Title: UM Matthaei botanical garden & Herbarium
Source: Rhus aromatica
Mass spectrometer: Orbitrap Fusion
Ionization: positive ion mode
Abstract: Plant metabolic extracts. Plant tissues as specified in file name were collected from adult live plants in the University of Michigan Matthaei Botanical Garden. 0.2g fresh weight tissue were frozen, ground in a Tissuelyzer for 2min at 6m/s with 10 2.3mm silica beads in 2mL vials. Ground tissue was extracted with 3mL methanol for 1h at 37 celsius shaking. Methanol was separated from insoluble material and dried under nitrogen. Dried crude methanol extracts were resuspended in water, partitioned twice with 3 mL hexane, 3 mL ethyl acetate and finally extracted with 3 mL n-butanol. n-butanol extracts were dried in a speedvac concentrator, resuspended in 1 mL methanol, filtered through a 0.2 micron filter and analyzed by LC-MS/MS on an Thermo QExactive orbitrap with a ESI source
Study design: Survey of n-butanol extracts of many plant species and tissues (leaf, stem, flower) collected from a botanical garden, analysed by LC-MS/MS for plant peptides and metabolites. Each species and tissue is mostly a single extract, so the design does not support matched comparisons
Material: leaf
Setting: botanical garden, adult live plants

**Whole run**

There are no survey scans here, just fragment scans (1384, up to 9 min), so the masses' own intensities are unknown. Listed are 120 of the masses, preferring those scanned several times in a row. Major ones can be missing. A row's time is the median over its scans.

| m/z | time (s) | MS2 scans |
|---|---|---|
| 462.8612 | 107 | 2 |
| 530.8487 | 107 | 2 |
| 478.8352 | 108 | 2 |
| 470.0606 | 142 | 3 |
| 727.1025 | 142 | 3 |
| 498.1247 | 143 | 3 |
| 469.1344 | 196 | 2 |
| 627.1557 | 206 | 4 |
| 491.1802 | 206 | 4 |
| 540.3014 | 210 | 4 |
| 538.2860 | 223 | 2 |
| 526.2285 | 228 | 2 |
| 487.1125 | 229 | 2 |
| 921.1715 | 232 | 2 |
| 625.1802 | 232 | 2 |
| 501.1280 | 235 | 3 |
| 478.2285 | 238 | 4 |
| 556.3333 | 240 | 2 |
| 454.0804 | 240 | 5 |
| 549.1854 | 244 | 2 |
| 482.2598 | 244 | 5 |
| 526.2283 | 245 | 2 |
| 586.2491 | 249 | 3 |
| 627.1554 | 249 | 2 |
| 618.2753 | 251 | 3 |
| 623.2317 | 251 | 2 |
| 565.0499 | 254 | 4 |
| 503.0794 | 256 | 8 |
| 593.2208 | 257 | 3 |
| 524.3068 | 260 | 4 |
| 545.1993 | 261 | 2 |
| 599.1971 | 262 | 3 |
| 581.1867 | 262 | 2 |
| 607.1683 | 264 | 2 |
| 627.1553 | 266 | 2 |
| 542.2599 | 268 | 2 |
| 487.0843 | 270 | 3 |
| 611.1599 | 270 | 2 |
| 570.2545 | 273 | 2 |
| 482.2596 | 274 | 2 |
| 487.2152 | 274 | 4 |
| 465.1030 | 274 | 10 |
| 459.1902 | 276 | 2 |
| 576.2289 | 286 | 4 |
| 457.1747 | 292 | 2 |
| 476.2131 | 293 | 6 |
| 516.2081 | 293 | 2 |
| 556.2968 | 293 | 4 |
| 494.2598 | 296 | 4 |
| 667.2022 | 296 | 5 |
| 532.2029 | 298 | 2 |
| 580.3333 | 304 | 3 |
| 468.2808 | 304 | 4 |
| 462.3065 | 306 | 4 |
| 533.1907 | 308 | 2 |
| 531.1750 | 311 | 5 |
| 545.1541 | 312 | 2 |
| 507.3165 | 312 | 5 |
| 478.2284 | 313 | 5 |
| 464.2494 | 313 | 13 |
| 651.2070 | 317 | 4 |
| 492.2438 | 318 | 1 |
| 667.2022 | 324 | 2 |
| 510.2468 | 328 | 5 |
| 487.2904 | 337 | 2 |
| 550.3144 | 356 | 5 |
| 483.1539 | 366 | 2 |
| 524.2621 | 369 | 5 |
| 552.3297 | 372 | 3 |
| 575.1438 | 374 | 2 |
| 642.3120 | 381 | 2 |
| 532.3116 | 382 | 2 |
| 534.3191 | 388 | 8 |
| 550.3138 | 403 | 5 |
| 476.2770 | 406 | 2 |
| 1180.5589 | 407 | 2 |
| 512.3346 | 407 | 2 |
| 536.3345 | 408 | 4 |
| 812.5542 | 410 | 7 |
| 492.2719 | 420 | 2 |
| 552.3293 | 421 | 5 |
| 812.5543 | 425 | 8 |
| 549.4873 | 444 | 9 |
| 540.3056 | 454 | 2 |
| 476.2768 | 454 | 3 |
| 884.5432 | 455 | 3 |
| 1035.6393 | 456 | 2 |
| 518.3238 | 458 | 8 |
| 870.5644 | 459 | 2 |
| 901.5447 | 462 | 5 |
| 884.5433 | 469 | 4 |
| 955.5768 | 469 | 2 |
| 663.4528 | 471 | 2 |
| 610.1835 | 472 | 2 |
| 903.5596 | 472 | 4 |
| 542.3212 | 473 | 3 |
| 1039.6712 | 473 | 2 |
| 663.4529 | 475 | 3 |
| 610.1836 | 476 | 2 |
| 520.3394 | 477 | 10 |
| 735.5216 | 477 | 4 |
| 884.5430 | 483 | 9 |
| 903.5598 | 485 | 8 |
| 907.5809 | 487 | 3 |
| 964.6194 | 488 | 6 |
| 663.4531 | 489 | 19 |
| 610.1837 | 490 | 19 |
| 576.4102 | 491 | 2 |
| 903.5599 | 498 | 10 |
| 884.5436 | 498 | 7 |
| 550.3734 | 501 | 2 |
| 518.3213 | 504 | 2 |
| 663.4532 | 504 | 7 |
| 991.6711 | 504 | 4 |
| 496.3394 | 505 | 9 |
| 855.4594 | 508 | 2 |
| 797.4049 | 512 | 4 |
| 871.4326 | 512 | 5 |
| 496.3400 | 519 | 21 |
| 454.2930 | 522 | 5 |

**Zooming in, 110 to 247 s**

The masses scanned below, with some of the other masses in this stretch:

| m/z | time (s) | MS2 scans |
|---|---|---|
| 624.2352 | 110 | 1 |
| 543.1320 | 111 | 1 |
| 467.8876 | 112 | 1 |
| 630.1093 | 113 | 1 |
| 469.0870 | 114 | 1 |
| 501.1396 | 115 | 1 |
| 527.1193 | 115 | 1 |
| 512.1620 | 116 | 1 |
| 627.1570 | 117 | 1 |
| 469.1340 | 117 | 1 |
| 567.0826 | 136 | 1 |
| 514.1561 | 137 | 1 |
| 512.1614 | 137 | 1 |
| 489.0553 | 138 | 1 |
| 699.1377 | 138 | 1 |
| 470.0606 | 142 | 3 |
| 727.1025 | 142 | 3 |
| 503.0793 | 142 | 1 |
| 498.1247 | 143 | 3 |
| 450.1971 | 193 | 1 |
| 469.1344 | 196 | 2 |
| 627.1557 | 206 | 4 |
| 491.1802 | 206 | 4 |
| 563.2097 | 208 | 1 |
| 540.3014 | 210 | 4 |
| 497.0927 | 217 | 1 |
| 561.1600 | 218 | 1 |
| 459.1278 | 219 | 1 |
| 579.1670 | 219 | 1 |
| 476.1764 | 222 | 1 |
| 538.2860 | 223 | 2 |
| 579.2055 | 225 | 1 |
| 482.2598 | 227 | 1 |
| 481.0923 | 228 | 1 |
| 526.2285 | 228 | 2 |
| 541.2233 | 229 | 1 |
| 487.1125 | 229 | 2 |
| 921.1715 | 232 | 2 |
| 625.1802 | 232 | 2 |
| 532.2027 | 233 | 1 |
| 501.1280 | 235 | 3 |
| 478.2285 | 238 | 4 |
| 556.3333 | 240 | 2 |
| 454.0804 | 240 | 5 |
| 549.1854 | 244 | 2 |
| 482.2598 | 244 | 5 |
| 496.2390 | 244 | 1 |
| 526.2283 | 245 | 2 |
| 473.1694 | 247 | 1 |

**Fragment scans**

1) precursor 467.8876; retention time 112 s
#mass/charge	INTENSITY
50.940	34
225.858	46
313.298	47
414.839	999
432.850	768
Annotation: Likely inorganic or metal-containing ion. Confidence 0.65.

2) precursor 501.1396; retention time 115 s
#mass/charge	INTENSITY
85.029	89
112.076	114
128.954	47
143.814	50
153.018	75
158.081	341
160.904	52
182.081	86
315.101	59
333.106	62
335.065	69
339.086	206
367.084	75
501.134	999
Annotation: Low-mass fragments fit 158.081 C7H12NO3+, 112.076 C6H10NO+, 85.029 C4H5O2+. No formula scored well. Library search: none.

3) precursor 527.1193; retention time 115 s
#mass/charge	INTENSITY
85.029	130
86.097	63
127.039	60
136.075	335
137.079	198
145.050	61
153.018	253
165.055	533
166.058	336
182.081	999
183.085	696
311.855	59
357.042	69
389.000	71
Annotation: Low-mass fragments fit 127.039 C6H7O3+, 86.097 C5H12N+, 85.029 C4H5O2+. No formula scored well. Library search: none.

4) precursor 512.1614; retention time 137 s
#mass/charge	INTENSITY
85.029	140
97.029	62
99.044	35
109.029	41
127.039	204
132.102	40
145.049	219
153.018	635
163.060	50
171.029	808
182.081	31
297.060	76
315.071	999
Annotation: [M+NH4]+ of C19H26O15; a weak lead is 6-O-Galloylsucrose, O=C(OCC1OC(OC2(CO)OC(CO)C(O)C2O)C(O)C(O)C1O)c1cc(O)c(O)c(O)c1 or something close to it. Confidence 0.53.
Annotated peaks: 85.029 C4H5O2+; 97.029 C5H5O2+; 109.029 C6H5O2+; 127.039 C6H7O3+; 145.049 C6H9O4+; 153.018 C7H5O4+; 163.060 C6H11O5+; 171.029 C7H7O5+; 315.071 C13H15O9+
Possible structures for C19H26O15 [M+NH4]+ (probability): 6-O-Galloylsucrose, O=C(OCC1OC(OC2(CO)OC(CO)C(O)C2O)C(O)C(O)C1O)c1cc(O)c(O)c(O)c1 (0.16); 6a(2)-O-Galloylsucrose, O=C(OCC1OC(CO)(OC2OC(CO)C(O)C(O)C2O)C(O)C1O)c1cc(O)c(O)c(O)c1 (0.04); not listed (0.80)

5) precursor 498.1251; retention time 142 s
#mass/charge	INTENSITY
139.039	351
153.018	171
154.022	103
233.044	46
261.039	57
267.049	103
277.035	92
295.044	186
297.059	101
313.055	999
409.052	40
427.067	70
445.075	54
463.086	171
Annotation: Ion C21H24NO13+, likely [M+NH4]+ of C21H20O13; structure open.

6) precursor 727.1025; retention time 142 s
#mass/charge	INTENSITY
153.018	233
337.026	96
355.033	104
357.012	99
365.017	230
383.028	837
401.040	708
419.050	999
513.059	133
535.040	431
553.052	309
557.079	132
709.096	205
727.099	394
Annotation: Ion C21H26F3N4O21+; neutral C21H25F3N4O21, RDBE 10; structure open.
Annotated peaks: 153.018 C7H5O4+; 709.096 C21H24F3N4O20+ (H2O lost); 727.099 precursor

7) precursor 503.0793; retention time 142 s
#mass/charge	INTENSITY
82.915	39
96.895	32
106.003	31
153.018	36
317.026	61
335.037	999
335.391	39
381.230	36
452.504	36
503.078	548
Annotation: Appears at about the same time as scan 5, and together they fit one molecule, C21H20O13, as [M+NH4]+ there and [M+Na]+ here. The ion is then C21H20NaO13+.

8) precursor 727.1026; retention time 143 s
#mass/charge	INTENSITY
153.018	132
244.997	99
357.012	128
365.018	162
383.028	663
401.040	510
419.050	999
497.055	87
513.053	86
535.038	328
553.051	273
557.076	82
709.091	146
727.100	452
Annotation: Level 4: C28H19FN8O15 | [M+H]+.
Annotated peaks: 709.091 C28H18FN8O14+ (H2O lost); 727.100 precursor

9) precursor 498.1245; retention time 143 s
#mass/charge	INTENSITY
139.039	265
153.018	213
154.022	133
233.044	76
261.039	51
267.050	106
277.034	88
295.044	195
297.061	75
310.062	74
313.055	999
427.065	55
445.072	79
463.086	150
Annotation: Ion C21H24NO13+, likely [M+NH4]+ of C21H20O13; structure open. Confidence 0.97. Class: Flavonoids.
Annotated peaks: 139.039 C7H7O3+; 153.018 C7H5O4+; 267.050 C12H11O7+; 277.034 C13H9O7+; 297.061 C13H13O8+; 310.062 C6H16NO13+; 313.055 C13H13O9+
Possible structures for C21H20O13 [M+NH4]+ (probability): O=C1OC(C(O)CO)C2(O)Oc3cc(O)c4c(c3C12O)OC(c1cc(O)c(O)c(O)c1)C(O)C4 (0.49); O=C1OC(C(O)COc2c(O)cc(O)c3c2OC(c2cc(O)c(O)c(O)c2)C(O)C3)C(O)=C1O (0.09); not listed (0.42)

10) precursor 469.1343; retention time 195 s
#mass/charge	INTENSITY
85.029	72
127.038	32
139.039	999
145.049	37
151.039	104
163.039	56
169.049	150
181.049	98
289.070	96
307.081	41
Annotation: Ion C21H25O12+, likely [M+H]+ of C21H24O12; structure open. Confidence 0.99.
Annotated peaks: 85.029 C4H5O2+; 139.039 C7H7O3+; 151.039 C8H7O3+; 163.039 C9H7O3+; 169.049 C8H9O4+; 181.049 C9H9O4+

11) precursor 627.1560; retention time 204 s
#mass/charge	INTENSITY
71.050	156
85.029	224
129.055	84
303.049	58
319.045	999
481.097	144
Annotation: Ion C27H31O17+, likely [M+H]+ of C27H30O17; structure open. Confidence 0.94. Class: Flavonoids.
Annotated peaks: 71.050 C4H7O+; 85.029 C4H5O2+; 129.055 C6H9O3+; 319.045 C15H11O8+

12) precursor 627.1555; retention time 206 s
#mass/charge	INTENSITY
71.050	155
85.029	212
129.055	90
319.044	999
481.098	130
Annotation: Ion C27H31O17+, likely [M+H]+ of C27H30O17; structure open. Confidence 0.93. Class: Flavonoids.
Annotated peaks: 71.050 C4H7O+; 85.029 C4H5O2+; 129.055 C6H9O3+; 319.044 C15H11O8+; 481.098 C21H21O13+

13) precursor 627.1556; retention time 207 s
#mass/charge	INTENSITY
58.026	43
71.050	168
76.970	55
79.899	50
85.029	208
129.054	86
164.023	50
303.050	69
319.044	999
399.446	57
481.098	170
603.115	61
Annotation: Ion C27H31O17+, likely [M+H]+ of C27H30O17; structure open. Confidence 0.93. Class: Flavonoids.
Annotated peaks: 71.050 C4H7O+; 85.029 C4H5O2+; 129.054 C6H9O3+; 303.050 C15H11O7+; 319.044 C15H11O8+; 481.098 C21H21O13+

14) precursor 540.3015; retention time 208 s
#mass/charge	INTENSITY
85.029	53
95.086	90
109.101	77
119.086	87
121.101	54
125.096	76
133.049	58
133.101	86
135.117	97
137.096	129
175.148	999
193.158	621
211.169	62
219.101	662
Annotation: Ion C24H46NO12+, likely [M+NH4]+ of C24H42O12; structure open. Confidence 0.97.
Annotated peaks: 85.029 C4H5O2+; 95.086 C7H11+; 109.101 C8H13+; 119.086 C9H11+; 121.101 C9H13+; 125.096 C8H13O+; 133.049 C5H9O4+; 133.101 C10H13+; 135.117 C10H15+; 137.096 C9H13O+; 175.148 C13H19+; 193.158 C13H21O+; 211.169 C13H23O2+; 219.101 C13H15O3+

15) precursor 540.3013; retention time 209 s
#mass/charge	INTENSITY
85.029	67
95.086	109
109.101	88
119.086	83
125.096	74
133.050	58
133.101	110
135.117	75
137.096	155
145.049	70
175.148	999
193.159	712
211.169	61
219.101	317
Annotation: Ion C24H46NO12+, likely [M+NH4]+ of C24H42O12; structure open. Confidence 0.99.
Annotated peaks: 85.029 C4H5O2+; 95.086 C7H11+; 109.101 C8H13+; 119.086 C9H11+; 125.096 C8H13O+; 133.050 C5H9O4+; 133.101 C10H13+; 135.117 C10H15+; 137.096 C9H13O+; 145.049 C6H9O4+; 175.148 C13H19+; 193.159 C13H21O+; 211.169 C13H23O2+; 219.101 C13H15O3+

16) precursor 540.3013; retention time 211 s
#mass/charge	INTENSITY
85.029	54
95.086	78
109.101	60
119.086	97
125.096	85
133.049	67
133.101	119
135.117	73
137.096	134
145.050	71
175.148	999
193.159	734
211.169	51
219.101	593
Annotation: Ion C24H46NO12+, likely [M+NH4]+ of C24H42O12; structure open. Confidence 0.98.
Annotated peaks: 85.029 C4H5O2+; 95.086 C7H11+; 109.101 C8H13+; 119.086 C9H11+; 125.096 C8H13O+; 133.049 C5H9O4+; 133.101 C10H13+; 135.117 C10H15+; 137.096 C9H13O+; 145.050 C6H9O4+; 175.148 C13H19+; 193.159 C13H21O+; 211.169 C13H23O2+; 219.101 C13H15O3+

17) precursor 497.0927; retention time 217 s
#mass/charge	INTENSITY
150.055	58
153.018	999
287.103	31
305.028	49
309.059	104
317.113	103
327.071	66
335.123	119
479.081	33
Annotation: Ion C21H21O14+, likely [M+H]+ of C21H20O14; structure open. Another ion of the same compound would help confirm this. Confidence 0.83.
Annotated peaks: 153.018 C7H5O4+; 327.071 C14H15O9+

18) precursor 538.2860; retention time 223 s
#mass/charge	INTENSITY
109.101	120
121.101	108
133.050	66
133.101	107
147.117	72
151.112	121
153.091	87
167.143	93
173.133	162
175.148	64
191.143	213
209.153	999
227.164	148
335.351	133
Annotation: Ion C24H44NO12+, likely [M+NH4]+ of C24H40O12; structure open. Confidence 0.96.
Annotated peaks: 109.101 C8H13+; 121.101 C9H13+; 133.050 C5H9O4+; 133.101 C10H13+; 147.117 C11H15+; 151.112 C10H15O+; 153.091 C9H13O2+; 167.143 C11H19O+; 173.133 C13H17+; 175.148 C13H19+; 191.143 C13H19O+; 209.153 C13H21O2+

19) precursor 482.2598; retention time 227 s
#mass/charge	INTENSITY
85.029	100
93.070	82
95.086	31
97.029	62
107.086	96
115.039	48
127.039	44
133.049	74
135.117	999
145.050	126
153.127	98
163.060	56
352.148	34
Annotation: Ion C21H40NO11+, likely [M+NH4]+ of C21H36O11; structure open. Confidence 0.96. Class: Prenol lipids.
Annotated peaks: 85.029 C4H5O2+; 93.070 C7H9+; 97.029 C5H5O2+; 107.086 C8H11+; 115.039 C5H7O3+; 127.039 C6H7O3+; 133.049 C5H9O4+; 135.117 C10H15+; 145.050 C6H9O4+; 153.127 C10H17O+; 163.060 C6H11O5+

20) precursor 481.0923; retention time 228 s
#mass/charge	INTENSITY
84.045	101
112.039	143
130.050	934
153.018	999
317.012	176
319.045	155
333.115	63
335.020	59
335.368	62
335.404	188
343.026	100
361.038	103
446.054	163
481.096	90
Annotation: Low-mass fragments fit 130.050 C5H8NO3+, 112.039 C5H6NO2+, 84.045 C4H6NO+. No formula scored well. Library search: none.

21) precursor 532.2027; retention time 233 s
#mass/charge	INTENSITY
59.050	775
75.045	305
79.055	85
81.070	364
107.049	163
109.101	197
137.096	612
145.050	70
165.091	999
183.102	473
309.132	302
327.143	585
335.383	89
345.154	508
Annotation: Ion C23H34NO13+, likely [M+NH4]+ of C23H30O13; structure open. Confidence 0.99.
Annotated peaks: 59.050 C3H7O+; 75.045 C3H7O2+; 79.055 C6H7+; 81.070 C6H9+; 107.049 C7H7O+; 109.101 C8H13+; 137.096 C9H13O+; 145.050 C6H9O4+; 165.091 C10H13O2+; 183.102 C10H15O3+
Possible structures for C23H30O13 [M+NH4]+ (probability): CC(O)(CO)C1CC=C(C(=O)OCC2OC(Oc3c(O)cc(C(=O)O)cc3O)C(O)C(O)C2O)CC1 (in silico) (0.11); CC(O)(CO)C1CC=C(C(=O)OCC2OC(Oc3cc(C(=O)O)cc(O)c3O)C(O)C(O)C2O)CC1 (in silico) (0.04); not listed (0.85)

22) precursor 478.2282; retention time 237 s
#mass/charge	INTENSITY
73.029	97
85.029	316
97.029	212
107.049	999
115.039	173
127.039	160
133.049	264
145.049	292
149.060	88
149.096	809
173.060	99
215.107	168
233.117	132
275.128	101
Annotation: Ion C21H36NO11+, likely [M+NH4]+ of C21H32O11; structure open. Confidence 0.98. Class: Fatty Acyls.
Annotated peaks: 73.029 C3H5O2+; 85.029 C4H5O2+; 97.029 C5H5O2+; 107.049 C7H7O+; 115.039 C5H7O3+; 127.039 C6H7O3+; 133.049 C5H9O4+; 145.049 C6H9O4+; 149.060 C9H9O2+; 149.096 C10H13O+; 173.060 C11H9O2+; 215.107 C14H15O2+; 233.117 C14H17O3+
Possible structures for C21H32O11 [M+NH4]+ (probability): CC(CCc1ccc(O)cc1)OC1OC(COC2OC(CO)C(O)C2O)C(O)C(O)C1O (0.20); CC(CCc1ccc(O)cc1)OC1OC(COC2OCC(O)(CO)C2O)C(O)C(O)C1O (0.08); CC(CCc1ccc(O)cc1)OC1OC(COC2OCC(O)C(O)C2O)C(O)C(O)C1O (0.07); not listed (0.65)

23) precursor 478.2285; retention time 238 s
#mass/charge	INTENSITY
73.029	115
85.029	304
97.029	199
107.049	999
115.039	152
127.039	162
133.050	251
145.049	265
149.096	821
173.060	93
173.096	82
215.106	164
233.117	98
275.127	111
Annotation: Ion C21H36NO11+, likely [M+NH4]+ of C21H32O11; structure open. Confidence 0.98. Class: Fatty Acyls.
Annotated peaks: 73.029 C3H5O2+; 85.029 C4H5O2+; 97.029 C5H5O2+; 107.049 C7H7O+; 115.039 C5H7O3+; 127.039 C6H7O3+; 133.050 C5H9O4+; 145.049 C6H9O4+; 149.096 C10H13O+; 173.060 C11H9O2+; 173.096 C12H13O+; 215.106 C14H15O2+; 233.117 C14H17O3+
Possible structures for C21H32O11 [M+NH4]+ (probability): CC(CCc1ccc(O)cc1)OC1OC(COC2OC(CO)C(O)C2O)C(O)C(O)C1O (0.20); CC(CCc1ccc(O)cc1)OC1OC(COC2OCC(O)(CO)C2O)C(O)C(O)C1O (0.08); CC(CCc1ccc(O)cc1)OC1OC(COC2OCC(O)C(O)C2O)C(O)C(O)C1O (0.07); not listed (0.65)

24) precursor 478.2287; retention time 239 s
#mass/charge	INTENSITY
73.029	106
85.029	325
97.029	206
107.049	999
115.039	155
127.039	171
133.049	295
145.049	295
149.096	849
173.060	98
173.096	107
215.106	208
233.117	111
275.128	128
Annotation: Ion C21H36NO11+, likely [M+NH4]+ of C21H32O11; structure open. Confidence 0.98. Class: Fatty Acyls.
Annotated peaks: 73.029 C3H5O2+; 85.029 C4H5O2+; 97.029 C5H5O2+; 107.049 C7H7O+; 115.039 C5H7O3+; 127.039 C6H7O3+; 133.049 C5H9O4+; 145.049 C6H9O4+; 149.096 C10H13O+; 173.060 C11H9O2+; 173.096 C12H13O+; 215.106 C14H15O2+; 233.117 C14H17O3+
Possible structures for C21H32O11 [M+NH4]+ (probability): CC(CCc1ccc(O)cc1)OC1OC(COC2OC(CO)C(O)C2O)C(O)C(O)C1O (0.20); CC(CCc1ccc(O)cc1)OC1OC(COC2OCC(O)(CO)C2O)C(O)C(O)C1O (0.08); CC(CCc1ccc(O)cc1)OC1OC(COC2OCC(O)C(O)C2O)C(O)C(O)C1O (0.07); not listed (0.65)

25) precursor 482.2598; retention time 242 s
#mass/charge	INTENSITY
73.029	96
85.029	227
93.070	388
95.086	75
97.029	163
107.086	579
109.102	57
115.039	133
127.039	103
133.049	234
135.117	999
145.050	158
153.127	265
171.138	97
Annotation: Ion C21H40NO11+, likely [M+NH4]+ of C21H36O11; structure open. Confidence 0.99. Class: Prenol lipids.
Annotated peaks: 73.029 C3H5O2+; 85.029 C4H5O2+; 93.070 C7H9+; 95.086 C7H11+; 97.029 C5H5O2+; 107.086 C8H11+; 109.102 C8H13+; 115.039 C5H7O3+; 127.039 C6H7O3+; 133.049 C5H9O4+; 135.117 C10H15+; 145.050 C6H9O4+; 153.127 C10H17O+; 171.138 C10H19O2+

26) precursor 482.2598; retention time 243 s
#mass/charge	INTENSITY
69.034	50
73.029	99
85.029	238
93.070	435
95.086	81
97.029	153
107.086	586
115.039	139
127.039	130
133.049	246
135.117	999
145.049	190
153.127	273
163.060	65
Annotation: Level 3: related to the [M+NH4]+ ion of [(1S,5R)-6,6-Dimethylbicyclo[3.1.1]hept-2-en-2-yl]methyl 6-O-alpha-L-arabinopyranosyl-beta-D-glucopyranoside, CC1(C)C2CC=C(COC3OC(COC4OCC(O)C(O)C4O)C(O)C(O)C3O)C1C2, with +H2O (+18.0106 Da). Ion formula C21H40NO11+. Treat the relationship as a lead only.
Annotated peaks: 69.034 C4H5O+; 73.029 C3H5O2+; 85.029 C4H5O2+; 93.070 C7H9+; 97.029 C5H5O2+; 107.086 C8H11+; 115.039 C5H7O3+; 127.039 C6H7O3+; 133.049 C5H9O4+; 135.117 C10H15+; 145.049 C6H9O4+; 153.127 C10H17O+; 163.060 C6H11O5+

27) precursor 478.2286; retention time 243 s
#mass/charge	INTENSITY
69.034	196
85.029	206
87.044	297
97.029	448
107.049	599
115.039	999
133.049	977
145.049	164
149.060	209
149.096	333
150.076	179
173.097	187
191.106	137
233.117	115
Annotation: [M+NH4]+ of C21H32O11; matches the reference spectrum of CC(CCc1ccc(O)cc1)OC1OC(COC2OCC(O)(CO)C2O)C(O)C(O)C1O. Stereochemistry is not determined.
Annotated peaks: 69.034 C4H5O+; 85.029 C4H5O2+; 87.044 C4H7O2+; 97.029 C5H5O2+; 107.049 C7H7O+; 115.039 C5H7O3+; 133.049 C5H9O4+; 145.049 C6H9O4+; 149.060 C9H9O2+; 149.096 C10H13O+; 150.076 C5H12NO4+; 173.097 C12H13O+; 191.106 C12H15O2+; 233.117 C14H17O3+

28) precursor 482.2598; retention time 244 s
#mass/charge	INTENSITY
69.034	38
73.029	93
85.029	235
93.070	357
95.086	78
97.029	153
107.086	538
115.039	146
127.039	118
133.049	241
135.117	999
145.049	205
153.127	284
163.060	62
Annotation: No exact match. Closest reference: [(1S,5R)-6,6-Dimethylbicyclo[3.1.1]hept-2-en-2-yl]methyl 6-O-alpha-L-arabinopyranosyl-beta-D-glucopyranoside, CC1(C)C2CC=C(COC3OC(COC4OCC(O)C(O)C4O)C(O)C(O)C3O)C1C2 ([M+NH4]+ 464.2490), shifted by +18.0106 (+H2O). That gives C21H40NO11+. Treat the relationship as a lead only.
Annotated peaks: 69.034 C4H5O+; 73.029 C3H5O2+; 85.029 C4H5O2+; 93.070 C7H9+; 97.029 C5H5O2+; 107.086 C8H11+; 115.039 C5H7O3+; 127.039 C6H7O3+; 133.049 C5H9O4+; 135.117 C10H15+; 145.049 C6H9O4+; 153.127 C10H17O+; 163.060 C6H11O5+

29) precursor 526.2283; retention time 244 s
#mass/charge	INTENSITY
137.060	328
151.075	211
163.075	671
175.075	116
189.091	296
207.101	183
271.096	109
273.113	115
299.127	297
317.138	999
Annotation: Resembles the [M+NH4]+ spectrum of a known compound (COc1ccc(C2Oc3c(OC)cc(CCCO)cc3C2COC2OC(CO)C(O)C(O)C2O)cc1OC, m/z 554.2596); the precursor differs by -C2H4. Ion C25H36NO11+, neutral C25H32O11. The link is tentative.
Annotated peaks: 137.060 C8H9O2+; 151.075 C9H11O2+; 163.075 C10H11O2+; 175.075 C11H11O2+; 189.091 C12H13O2+; 207.101 C12H15O3+; 273.113 C16H17O4+; 317.138 C18H21O5+

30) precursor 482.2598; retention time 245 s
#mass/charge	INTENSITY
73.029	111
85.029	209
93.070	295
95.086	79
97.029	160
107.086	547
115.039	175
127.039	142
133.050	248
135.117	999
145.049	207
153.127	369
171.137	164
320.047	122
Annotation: Ion C21H40NO11+, likely [M+NH4]+ of C21H36O11; structure open. Confidence 0.98. Class: Prenol lipids.
Annotated peaks: 73.029 C3H5O2+; 85.029 C4H5O2+; 93.070 C7H9+; 95.086 C7H11+; 97.029 C5H5O2+; 107.086 C8H11+; 115.039 C5H7O3+; 127.039 C6H7O3+; 133.050 C5H9O4+; 135.117 C10H15+; 145.049 C6H9O4+; 153.127 C10H17O+

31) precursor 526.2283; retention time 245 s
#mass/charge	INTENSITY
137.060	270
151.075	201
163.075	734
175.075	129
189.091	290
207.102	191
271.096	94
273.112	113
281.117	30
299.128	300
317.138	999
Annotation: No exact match. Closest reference: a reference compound, COc1ccc(C2Oc3c(OC)cc(CCCO)cc3C2COC2OC(CO)C(O)C(O)C2O)cc1OC ([M+NH4]+ 554.2596), shifted by -28.0313 (-C2H4). So [M+NH4]+ of C25H32O11. The scaffold is a hypothesis.
Annotated peaks: 137.060 C8H9O2+; 151.075 C9H11O2+; 163.075 C10H11O2+; 175.075 C11H11O2+; 189.091 C12H13O2+; 207.102 C12H15O3+; 273.112 C16H17O4+; 299.128 C18H19O4+; 317.138 C18H21O5+

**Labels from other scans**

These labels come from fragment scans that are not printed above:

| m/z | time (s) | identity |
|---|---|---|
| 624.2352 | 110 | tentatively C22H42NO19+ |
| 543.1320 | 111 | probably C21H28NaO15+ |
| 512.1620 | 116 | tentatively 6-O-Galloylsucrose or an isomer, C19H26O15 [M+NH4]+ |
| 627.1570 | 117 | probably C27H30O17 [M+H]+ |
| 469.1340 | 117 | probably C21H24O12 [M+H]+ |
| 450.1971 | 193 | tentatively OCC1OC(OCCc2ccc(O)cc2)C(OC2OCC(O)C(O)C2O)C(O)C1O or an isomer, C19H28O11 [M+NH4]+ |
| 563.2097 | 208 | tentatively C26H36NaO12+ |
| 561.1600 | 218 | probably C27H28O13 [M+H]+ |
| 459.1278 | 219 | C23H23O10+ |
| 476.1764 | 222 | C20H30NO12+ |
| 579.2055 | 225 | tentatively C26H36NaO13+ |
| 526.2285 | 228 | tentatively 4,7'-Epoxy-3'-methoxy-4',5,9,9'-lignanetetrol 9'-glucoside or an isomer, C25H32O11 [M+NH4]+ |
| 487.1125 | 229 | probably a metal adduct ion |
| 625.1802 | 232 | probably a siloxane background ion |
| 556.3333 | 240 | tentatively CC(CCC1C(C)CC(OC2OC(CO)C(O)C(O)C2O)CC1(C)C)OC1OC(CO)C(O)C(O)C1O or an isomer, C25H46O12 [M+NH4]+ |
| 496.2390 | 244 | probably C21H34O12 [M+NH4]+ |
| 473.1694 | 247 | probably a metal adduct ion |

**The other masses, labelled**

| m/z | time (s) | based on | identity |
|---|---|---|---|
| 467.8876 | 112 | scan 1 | probably an inorganic or metal-containing ion |
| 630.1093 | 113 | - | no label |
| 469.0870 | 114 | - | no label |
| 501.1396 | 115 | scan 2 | no label |
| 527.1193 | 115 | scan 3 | no label |
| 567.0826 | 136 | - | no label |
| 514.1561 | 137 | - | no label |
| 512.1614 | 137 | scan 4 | tentatively 6-O-Galloylsucrose or an isomer, C19H26O15 [M+NH4]+ |
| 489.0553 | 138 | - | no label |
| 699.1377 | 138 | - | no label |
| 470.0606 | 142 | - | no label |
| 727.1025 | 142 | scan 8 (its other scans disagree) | probably C28H19FN8O15 [M+H]+ |
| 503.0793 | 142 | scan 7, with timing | probably [M+Na]+ of the molecule that gives 498.1247 (C21H20O13) |
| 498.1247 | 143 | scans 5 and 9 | probably C21H20O13 [M+NH4]+ |
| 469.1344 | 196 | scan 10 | probably C21H24O12 [M+H]+ |
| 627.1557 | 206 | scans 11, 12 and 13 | probably C27H30O17 [M+H]+ |
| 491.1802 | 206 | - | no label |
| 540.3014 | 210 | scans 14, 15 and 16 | probably C24H42O12 [M+NH4]+ |
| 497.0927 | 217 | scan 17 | probably C21H20O14 [M+H]+ |
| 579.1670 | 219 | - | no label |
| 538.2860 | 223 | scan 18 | probably C24H40O12 [M+NH4]+ |
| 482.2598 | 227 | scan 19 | probably C21H36O11 [M+NH4]+ |
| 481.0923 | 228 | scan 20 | no label |
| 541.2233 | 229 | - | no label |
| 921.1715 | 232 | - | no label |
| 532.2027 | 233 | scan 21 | probably C23H30O13 [M+NH4]+ |
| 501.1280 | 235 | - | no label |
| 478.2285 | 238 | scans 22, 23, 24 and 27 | putatively CC(CCc1ccc(O)cc1)OC1OC(COC2OCC(O)(CO)C2O)C(O)C(O)C1O or an isomer, C21H32O11 [M+NH4]+ |
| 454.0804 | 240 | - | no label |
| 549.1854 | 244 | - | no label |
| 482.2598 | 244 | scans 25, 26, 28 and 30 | probably C21H36O11 [M+NH4]+ |
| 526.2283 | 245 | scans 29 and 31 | probably C25H32O11 [M+NH4]+ |

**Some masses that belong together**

- At 143 s, 2 masses probably come from one molecule, C21H20O13: 498.1247 [M+NH4]+ and 503.0793 [M+Na]+.